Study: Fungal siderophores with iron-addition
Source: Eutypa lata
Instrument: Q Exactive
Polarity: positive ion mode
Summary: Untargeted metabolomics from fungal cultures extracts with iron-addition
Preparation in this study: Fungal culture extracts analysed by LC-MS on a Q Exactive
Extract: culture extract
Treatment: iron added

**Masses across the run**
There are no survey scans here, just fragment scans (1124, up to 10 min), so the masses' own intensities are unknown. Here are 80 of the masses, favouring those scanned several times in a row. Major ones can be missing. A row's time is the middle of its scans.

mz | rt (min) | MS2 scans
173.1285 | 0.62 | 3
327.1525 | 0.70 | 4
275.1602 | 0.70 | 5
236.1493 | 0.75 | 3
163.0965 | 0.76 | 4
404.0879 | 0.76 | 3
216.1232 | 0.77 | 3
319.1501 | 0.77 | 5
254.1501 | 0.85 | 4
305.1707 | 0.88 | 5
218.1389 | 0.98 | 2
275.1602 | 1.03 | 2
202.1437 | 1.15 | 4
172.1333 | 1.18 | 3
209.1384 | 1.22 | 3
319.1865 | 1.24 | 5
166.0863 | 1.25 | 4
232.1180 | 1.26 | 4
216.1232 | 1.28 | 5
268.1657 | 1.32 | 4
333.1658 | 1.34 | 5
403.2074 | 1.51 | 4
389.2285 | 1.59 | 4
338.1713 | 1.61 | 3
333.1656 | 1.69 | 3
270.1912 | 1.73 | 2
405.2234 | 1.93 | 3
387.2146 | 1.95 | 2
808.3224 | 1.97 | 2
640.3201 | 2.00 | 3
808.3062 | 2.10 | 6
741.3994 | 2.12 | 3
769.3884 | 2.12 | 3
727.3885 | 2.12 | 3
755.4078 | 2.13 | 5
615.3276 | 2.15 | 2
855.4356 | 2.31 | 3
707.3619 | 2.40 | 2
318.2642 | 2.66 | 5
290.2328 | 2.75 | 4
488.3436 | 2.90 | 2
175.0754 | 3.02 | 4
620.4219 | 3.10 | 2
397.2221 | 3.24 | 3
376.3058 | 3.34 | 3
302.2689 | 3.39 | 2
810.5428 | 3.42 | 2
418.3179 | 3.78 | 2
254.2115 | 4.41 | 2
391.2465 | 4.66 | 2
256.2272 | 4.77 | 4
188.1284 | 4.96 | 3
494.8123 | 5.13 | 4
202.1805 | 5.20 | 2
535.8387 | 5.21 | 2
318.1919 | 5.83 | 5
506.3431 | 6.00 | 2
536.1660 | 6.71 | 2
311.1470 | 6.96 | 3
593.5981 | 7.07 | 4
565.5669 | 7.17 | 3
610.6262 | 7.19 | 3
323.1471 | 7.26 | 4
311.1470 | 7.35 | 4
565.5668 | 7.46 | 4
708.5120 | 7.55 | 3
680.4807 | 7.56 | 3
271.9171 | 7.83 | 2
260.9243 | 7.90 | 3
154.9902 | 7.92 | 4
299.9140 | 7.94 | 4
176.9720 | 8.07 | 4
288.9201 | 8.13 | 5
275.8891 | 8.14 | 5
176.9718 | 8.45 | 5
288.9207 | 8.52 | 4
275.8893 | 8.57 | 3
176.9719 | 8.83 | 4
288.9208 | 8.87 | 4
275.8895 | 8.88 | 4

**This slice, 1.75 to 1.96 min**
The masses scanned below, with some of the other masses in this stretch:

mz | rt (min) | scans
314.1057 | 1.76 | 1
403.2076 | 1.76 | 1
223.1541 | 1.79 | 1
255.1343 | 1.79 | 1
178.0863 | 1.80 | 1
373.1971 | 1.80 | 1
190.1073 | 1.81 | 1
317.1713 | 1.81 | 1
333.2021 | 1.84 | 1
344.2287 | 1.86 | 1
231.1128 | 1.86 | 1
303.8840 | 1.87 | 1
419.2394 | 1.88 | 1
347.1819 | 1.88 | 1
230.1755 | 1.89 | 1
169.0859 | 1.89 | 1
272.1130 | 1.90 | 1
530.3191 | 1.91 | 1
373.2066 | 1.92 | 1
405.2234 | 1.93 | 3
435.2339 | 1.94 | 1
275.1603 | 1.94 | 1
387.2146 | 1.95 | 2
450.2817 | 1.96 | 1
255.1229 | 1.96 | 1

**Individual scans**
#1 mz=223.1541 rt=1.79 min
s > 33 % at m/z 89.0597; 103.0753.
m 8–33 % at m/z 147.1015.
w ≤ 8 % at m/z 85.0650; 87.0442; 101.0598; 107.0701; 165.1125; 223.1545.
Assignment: Ion C10H23O5+, likely [M+H]+ of C10H22O5; structure open. (p = 1.00).
Chance of each structure for C10H22O5 [M+H]+:
CC(O)COC(C)COCCOCCO (in silico), p=0.11
2-[2-[2-(2-hydroxyethoxy)ethoxy]propoxy]propan-1-ol, CC(CO)OCC(C)OCCOCCO, p=0.09
CC(CO)OC(C)COCCOCCO (in silico), p=0.04
other, p=0.76
Peak formulas, by exact mass:
89.0597 C4H9O2+ (loss of C6H14O3)
101.0598 C5H9O2+
103.0753 C5H11O2+ (loss of C5H12O3)
147.1015 C7H15O3+ (loss of C3H8O2)
223.1545 C10H23O5+ precursor

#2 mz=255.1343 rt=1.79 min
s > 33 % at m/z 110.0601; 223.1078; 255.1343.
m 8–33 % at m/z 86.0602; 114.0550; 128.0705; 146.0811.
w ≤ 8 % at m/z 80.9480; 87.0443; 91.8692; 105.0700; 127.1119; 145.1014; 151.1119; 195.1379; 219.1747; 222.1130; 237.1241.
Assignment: Ion formula C12H19N2O4+; adduct and structure open. (p = 0.95).
Peak formulas, by exact mass:
86.0602 C4H8NO+ (loss of C8H11NO3)
110.0601 C6H8NO+ (loss of C6H11NO3)
114.0550 C5H8NO2+ (loss of C7H11NO2)
128.0705 C6H10NO2+ (loss of C6H9NO2)
145.1014 C11H13+ (loss of CH6N2O4)
146.0811 C6H12NO3+ (loss of C6H7NO)
151.1119 C10H15O+ (loss of C2H4N2O3)
223.1078 C11H15N2O3+ (loss of CH4O)
237.1241 C12H17N2O3+ (loss of H2O)
255.1343 C12H19N2O4+ precursor

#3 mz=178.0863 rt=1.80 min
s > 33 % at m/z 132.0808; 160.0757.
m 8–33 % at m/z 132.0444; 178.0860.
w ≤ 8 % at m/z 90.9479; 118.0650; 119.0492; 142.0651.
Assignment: Ion C10H12NO2+, likely [M+H]+ of C10H11NO2; structure open. (p = 0.90).
Chance of each structure for C10H11NO2 [M+H]+:
3-(2-hydroxyethyl)-1,3-dihydroindol-2-one, O=C1Nc2ccccc2C1CCO, p=0.09
3-hydroxy-1,3,4,5-tetrahydro-1-benzazepin-2-one, O=C1Nc2ccccc2CCC1O, p=0.08
3a-Hydroxyfuroindoline, OC12CCOC1Nc1ccccc12, p=0.04
CC1c2ccccc2NC(=O)C1O (in silico), p=0.03
other, p=0.76
Peak formulas, by exact mass:
118.0650 C8H8N+ (loss of C2H4O2)
132.0444 C8H6NO+ (loss of C2H6O)
132.0808 C9H10N+ (loss of CH2O2)
142.0651 C10H8N+ (loss of 2 H2O)
160.0757 C10H10NO+ (loss of H2O)
178.0860 C10H12NO2+ precursor

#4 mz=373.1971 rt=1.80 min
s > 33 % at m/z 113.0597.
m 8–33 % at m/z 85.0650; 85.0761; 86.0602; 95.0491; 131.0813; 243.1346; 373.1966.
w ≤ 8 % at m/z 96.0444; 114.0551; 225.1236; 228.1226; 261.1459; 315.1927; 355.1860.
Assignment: Ion C17H29N2O7+, likely [M+H]+ of C17H28N2O7; structure open. (p = 0.94).
Chance of each structure for C17H28N2O7 [M+H]+:
CC(=CC(=O)N(O)CCCC(N)C(=O)OCCC(C)=CC(=O)O)CCO (in silico), p=0.21
other, p=0.79
Peak formulas, by exact mass:
85.0650 C5H9O+
85.0761 C4H9N2+
86.0602 C4H8NO+
95.0491 C6H7O+
96.0444 C5H6NO+
113.0597 C6H9O2+
114.0551 C5H8NO2+
131.0813 C5H11N2O2+
225.1236 C11H17N2O3+ (loss of C6H12O4)
243.1346 C11H19N2O4+ (loss of C6H10O3)
355.1860 C17H27N2O6+ (loss of H2O)
373.1966 C17H29N2O7+ precursor

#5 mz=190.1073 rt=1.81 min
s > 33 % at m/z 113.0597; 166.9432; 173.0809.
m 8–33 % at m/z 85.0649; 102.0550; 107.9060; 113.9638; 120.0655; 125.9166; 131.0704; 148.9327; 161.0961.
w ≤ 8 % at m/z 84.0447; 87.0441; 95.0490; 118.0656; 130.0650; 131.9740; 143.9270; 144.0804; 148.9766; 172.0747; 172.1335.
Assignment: Ion formula C8H16NO4+; adduct and structure open. (p = 0.96).
Peak formulas, by exact mass:
84.0447 C4H6NO+ (loss of C4H10O3)
85.0649 C5H9O+ (loss of C3H7NO3)
95.0490 C6H7O+
102.0550 C4H8NO2+ (loss of C4H8O2)
113.0597 C6H9O2+ (loss of C2H7NO2)
120.0655 C4H10NO3+ (loss of C4H6O)
131.0704 C6H11O3+ (loss of C2H5NO)
173.0809 C8H13O4+ (loss of NH3)

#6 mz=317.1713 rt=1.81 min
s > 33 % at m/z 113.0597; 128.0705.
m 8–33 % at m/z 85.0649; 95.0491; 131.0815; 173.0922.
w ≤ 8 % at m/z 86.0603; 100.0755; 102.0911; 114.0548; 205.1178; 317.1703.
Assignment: Ion C14H25N2O6+, likely [M+H]+ of C14H24N2O6; structure open. (p = 0.90). Class: Carboxylic acids and derivatives.
Chance of each structure for C14H24N2O6 [M+H]+:
COC(=O)C(CCCN(O)C(=O)C=C(C)CCO)NC(C)=O (in silico), p=0.17
CON(CCCC(NC(C)=O)C(=O)O)C(=O)C=C(C)CCO (in silico), p=0.03
other, p=0.80
Peak formulas, by exact mass:
85.0649 C5H9O+
95.0491 C6H7O+
100.0755 C5H10NO+
113.0597 C6H9O2+
128.0705 C6H10NO2+ (loss of C8H15NO4)
131.0815 C5H11N2O2+ (loss of C9H14O4)
173.0922 C7H13N2O3+ (loss of C7H12O3)
205.1178 C8H17N2O4+ (loss of C6H8O2)
317.1703 C14H25N2O6+ precursor

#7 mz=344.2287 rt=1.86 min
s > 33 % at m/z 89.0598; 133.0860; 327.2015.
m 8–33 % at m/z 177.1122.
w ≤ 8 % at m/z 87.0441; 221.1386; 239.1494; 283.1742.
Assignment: heptaethylene glycol, OCCOCCOCCOCCOCCOCCOCCO; C14H30O8, [M+NH4]+. No standard was run. (p = 0.96).
Chance of each structure for C14H30O8 [M+NH4]+:
heptaethylene glycol, OCCOCCOCCOCCOCCOCCOCCO, p=0.96
other, p=0.04
Peak formulas, by exact mass:
89.0598 C4H9O2+ from *CCOCCO
133.0860 C6H13O3+ from *CCOCCOCCO
177.1122 C8H17O4+ from *CCOCCOCCOCCO
327.2015 C14H31O8+ (loss of NH3)

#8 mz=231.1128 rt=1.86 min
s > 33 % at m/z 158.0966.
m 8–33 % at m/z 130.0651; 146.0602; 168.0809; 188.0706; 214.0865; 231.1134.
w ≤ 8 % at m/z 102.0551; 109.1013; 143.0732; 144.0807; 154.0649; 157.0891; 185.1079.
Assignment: Tetrahydroharman-3-carboxylic acid, C13H14N2O2, [M+H]+, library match (level 2). SMILES CC1NC(C(=O)O)Cc2c1[nH]c1ccccc21.
Peak formulas, by exact mass:
102.0551 C4H8NO2+ (loss of C9H7N)
130.0651 C9H8N+ indolylmethyl (quinolinium)
144.0807 C10H10N+ (loss of C3H5NO2)
146.0602 C9H8NO+ (loss of C4H7NO)
154.0649 C11H8N+ (loss of C2H7NO2)
158.0966 C11H12N+ (loss of C2H3NO2)
168.0809 C12H10N+ (loss of CH5NO2)
185.1079 C12H13N2+ (loss of CH2O2)
188.0706 C11H10NO2+ (loss of C2H5N)
214.0865 C13H12NO2+ (loss of NH3)
231.1134 C13H15N2O2+ precursor

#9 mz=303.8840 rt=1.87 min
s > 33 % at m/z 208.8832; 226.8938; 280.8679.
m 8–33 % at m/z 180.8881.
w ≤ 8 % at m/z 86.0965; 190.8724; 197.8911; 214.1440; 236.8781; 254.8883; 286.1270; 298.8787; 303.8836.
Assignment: Likely inorganic or metal-containing ion. (p = 0.80)

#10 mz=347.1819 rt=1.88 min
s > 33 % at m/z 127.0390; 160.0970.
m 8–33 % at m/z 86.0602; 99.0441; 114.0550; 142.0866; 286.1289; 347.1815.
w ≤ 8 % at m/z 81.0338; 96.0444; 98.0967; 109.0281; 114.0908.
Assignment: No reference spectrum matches. Formula: undetermined. By mass alone: 160.0970 C7H14NO3+, 142.0866 C7H12NO2+, 127.0390 C6H7O3+, 114.0550 C5H8NO2+, 99.0441 C5H7O2+, 96.0444 C5H6NO+, 86.0602 C4H8NO+.

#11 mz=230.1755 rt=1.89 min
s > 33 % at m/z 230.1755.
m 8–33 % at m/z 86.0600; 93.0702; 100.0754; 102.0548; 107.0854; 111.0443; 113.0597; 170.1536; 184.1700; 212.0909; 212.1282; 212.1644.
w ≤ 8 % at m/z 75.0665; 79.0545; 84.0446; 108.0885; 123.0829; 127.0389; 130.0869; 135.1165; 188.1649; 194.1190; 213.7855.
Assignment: Ion C12H24NO3+, likely [M+H]+ of C12H23NO3; structure open. (p = 0.71).
Chance of each structure for C12H23NO3 [M+H]+:
CCCCCC=CCNC(C(=O)O)C(C)O, p=0.15
CCCCCC(O)C=CCNC(C)C(=O)O, p=0.04
10-acetamidodecanoic acid, CC(=O)NCCCCCCCCCC(=O)O (in silico), p=0.03
other, p=0.78
Peak formulas, by exact mass:
79.0545 C6H7+
84.0446 C4H6NO+ (loss of C8H18O2)
86.0600 C4H8NO+ (loss of C8H16O2)
93.0702 C7H9+
100.0754 C5H10NO+ (loss of C7H14O2)
102.0548 C4H8NO2+ (loss of C8H16O)
107.0854 C8H11+
111.0443 C6H7O2+
113.0597 C6H9O2+ (loss of C6H15NO)
130.0869 C6H12NO2+ (loss of C6H12O)
135.1165 C10H15+
170.1536 C10H20NO+ (loss of C2H4O2)
184.1700 C11H22NO+ (loss of CH2O2)
188.1649 C10H22NO2+ (loss of C2H2O)
212.1644 C12H22NO2+ (loss of H2O)
230.1755 C12H24NO3+ precursor

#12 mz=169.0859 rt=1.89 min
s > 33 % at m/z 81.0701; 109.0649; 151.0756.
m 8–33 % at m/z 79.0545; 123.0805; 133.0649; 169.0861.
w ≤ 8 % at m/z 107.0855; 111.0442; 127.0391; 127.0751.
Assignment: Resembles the [M+H]+ spectrum of Terrein (CC=CC1=CC(=O)C(O)C1O, m/z 155.0703); the precursor differs by +CH2. So [M+H]+ of C9H12O3. Suggests one more CH2 (methylated form or homolog). The link is tentative.
Peak formulas, by exact mass:
79.0545 C6H7+ (loss of C3H6O3)
81.0701 C6H9+ (loss of C3H4O3)
107.0855 C8H11+ (loss of CH2O3)
109.0649 C7H9O+ (loss of C2H4O2)
111.0442 C6H7O2+ (loss of C3H6O)
123.0805 C8H11O+ (loss of CH2O2)
127.0751 C7H11O2+ (loss of C2H2O)
133.0649 C9H9O+ (loss of 2 H2O)
151.0756 C9H11O2+ (loss of H2O)
169.0861 C9H13O3+ precursor

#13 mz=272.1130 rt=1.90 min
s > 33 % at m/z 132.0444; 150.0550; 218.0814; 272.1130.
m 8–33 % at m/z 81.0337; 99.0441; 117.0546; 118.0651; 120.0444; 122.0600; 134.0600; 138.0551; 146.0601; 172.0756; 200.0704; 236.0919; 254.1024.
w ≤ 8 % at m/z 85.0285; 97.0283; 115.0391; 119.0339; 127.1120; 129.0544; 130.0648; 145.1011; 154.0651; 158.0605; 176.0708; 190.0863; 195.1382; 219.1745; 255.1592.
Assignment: Tentatively O=C(O)c1ccccc1NCC(O)C(O)C(O)CO (C12H17NO6, [M+H]+). (p = 0.70). Class: Benzene and substituted derivatives.
Chance of each structure for C12H17NO6 [M+H]+:
O=C(O)c1ccccc1NCC(O)C(O)C(O)CO, p=0.70
other, p=0.30
Peak formulas, by exact mass:
81.0337 C5H5O+ (loss of C7H13NO5)
99.0441 C5H7O2+ (loss of C7H11NO4)
117.0546 C5H9O3+ (loss of C7H9NO3)
118.0651 C8H8N+ (loss of C4H10O6)
120.0444 C7H6NO+ (loss of C5H12O5)
122.0600 C7H8NO+ (loss of C5H10O5)
132.0444 C8H6NO+
134.0600 C8H8NO+ (loss of C4H10O5)
138.0551 C7H8NO2+ (loss of C5H10O4)
146.0601 C9H8NO+
150.0550 C8H8NO2+ (loss of C4H10O4)
158.0605 C10H8NO+
172.0756 C11H10NO+
190.0863 C11H12NO2+
200.0704 C12H10NO2+
218.0814 C12H12NO3+ (loss of 3 H2O)
236.0919 C12H14NO4+ (loss of 2 H2O)
254.1024 C12H16NO5+ (loss of H2O)
272.1130 C12H18NO6+ precursor

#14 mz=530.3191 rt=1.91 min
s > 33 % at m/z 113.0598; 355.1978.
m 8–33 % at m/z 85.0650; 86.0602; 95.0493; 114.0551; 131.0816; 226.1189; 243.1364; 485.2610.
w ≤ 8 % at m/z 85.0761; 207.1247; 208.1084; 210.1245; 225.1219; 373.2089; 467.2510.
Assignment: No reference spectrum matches. Ranked ion formulas (unconfirmed): C24H44N5O8+, score 0.09. Precursor loses C2H7N to 485.2610. By mass alone: 131.0816 C5H11N2O2+, 114.0551 C5H8NO2+, 113.0598 C6H9O2+, 95.0493 C6H7O+, 86.0602 C4H8NO+, 85.0650 C5H9O+.

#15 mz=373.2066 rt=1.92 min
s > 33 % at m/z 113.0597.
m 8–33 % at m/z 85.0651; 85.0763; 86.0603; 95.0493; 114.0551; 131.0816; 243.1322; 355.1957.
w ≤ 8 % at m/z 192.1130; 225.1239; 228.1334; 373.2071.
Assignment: Ion C16H29N4O6+, likely [M+H]+ of C16H28N4O6; structure open. (p = 0.90).
Chance of each structure for C16H28N4O6 [M+H]+:
CC(=CC(=O)N(O)CCCC(N)C(=O)NC1CCCN(O)C1=O)CCO (in silico), p=0.18
CC(=CC(=O)N(O)CCCC1NC(=O)C(CCCNO)NC1=O)CCO (in silico), p=0.04
other, p=0.78
Peak formulas, by exact mass:
85.0651 C5H9O+
85.0763 C4H9N2+
86.0603 C4H8NO+
95.0493 C6H7O+
113.0597 C6H9O2+
114.0551 C5H8NO2+
131.0816 C5H11N2O2+
225.1239 C11H17N2O3+ (loss of C5H12N2O3)
373.2071 C16H29N4O6+ precursor

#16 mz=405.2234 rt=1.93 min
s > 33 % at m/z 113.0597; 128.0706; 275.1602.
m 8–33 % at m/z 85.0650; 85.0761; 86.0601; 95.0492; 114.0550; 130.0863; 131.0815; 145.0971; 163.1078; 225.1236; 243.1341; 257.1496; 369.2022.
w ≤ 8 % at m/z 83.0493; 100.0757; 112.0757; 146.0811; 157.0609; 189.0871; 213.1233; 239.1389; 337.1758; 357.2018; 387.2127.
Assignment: Ion C18H33N2O8+, likely [M+H]+ of C18H32N2O8; structure open. (p = 0.94).
Chance of each structure for C18H32N2O8 [M+H]+:
COC(=O)C(CCCN(O)C(=O)C=C(C)CCO)NC(=O)CC(C)(O)CCO (in silico), p=0.14
other, p=0.86
Peak formulas, by exact mass:
85.0650 C5H9O+
85.0761 C4H9N2+
86.0601 C4H8NO+
95.0492 C6H7O+
100.0757 C5H10NO+
112.0757 C6H10NO+
113.0597 C6H9O2+
114.0550 C5H8NO2+
128.0706 C6H10NO2+
130.0863 C6H12NO2+
131.0815 C5H11N2O2+
145.0971 C6H13N2O2+
163.1078 C6H15N2O3+
189.0871 C7H13N2O4+
225.1236 C11H17N2O3+ (loss of C7H16O5)
243.1341 C11H19N2O4+ (loss of C7H14O4)
257.1496 C12H21N2O4+ (loss of C6H12O4)
275.1602 C12H23N2O5+ (loss of C6H10O3)
369.2022 C18H29N2O6+ (loss of 2 H2O)
387.2127 C18H31N2O7+ (loss of H2O)

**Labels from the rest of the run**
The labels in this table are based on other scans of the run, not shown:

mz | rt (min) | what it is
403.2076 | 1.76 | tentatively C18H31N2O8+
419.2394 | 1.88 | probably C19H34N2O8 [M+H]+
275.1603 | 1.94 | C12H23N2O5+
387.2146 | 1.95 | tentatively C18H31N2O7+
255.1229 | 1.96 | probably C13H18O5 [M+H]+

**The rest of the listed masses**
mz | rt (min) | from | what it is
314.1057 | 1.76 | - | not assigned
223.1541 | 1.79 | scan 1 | probably C10H22O5 [M+H]+
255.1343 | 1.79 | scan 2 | C12H19N2O4+
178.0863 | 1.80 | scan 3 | probably C10H11NO2 [M+H]+
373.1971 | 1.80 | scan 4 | probably C17H28N2O7 [M+H]+
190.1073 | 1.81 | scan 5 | C8H16NO4+
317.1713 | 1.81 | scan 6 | probably C14H24N2O6 [M+H]+
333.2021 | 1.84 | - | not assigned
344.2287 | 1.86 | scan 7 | heptaethylene glycol, C14H30O8 [M+NH4]+, usually a lab contaminant
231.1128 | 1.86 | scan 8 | putatively Tetrahydroharman-3-carboxylic acid, C13H14N2O2 [M+H]+
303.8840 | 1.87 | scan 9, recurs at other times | probably an inorganic or metal-containing ion (perhaps background, or a peak's tail)
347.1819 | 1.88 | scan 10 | not assigned
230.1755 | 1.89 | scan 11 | probably C12H23NO3 [M+H]+
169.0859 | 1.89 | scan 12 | probably C9H12O3 [M+H]+
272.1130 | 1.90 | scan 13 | tentatively O=C(O)c1ccccc1NCC(O)C(O)C(O)CO, C12H17NO6 [M+H]+
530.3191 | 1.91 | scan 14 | not assigned
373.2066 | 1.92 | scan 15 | probably C16H28N4O6 [M+H]+
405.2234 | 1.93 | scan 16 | probably C18H32N2O8 [M+H]+
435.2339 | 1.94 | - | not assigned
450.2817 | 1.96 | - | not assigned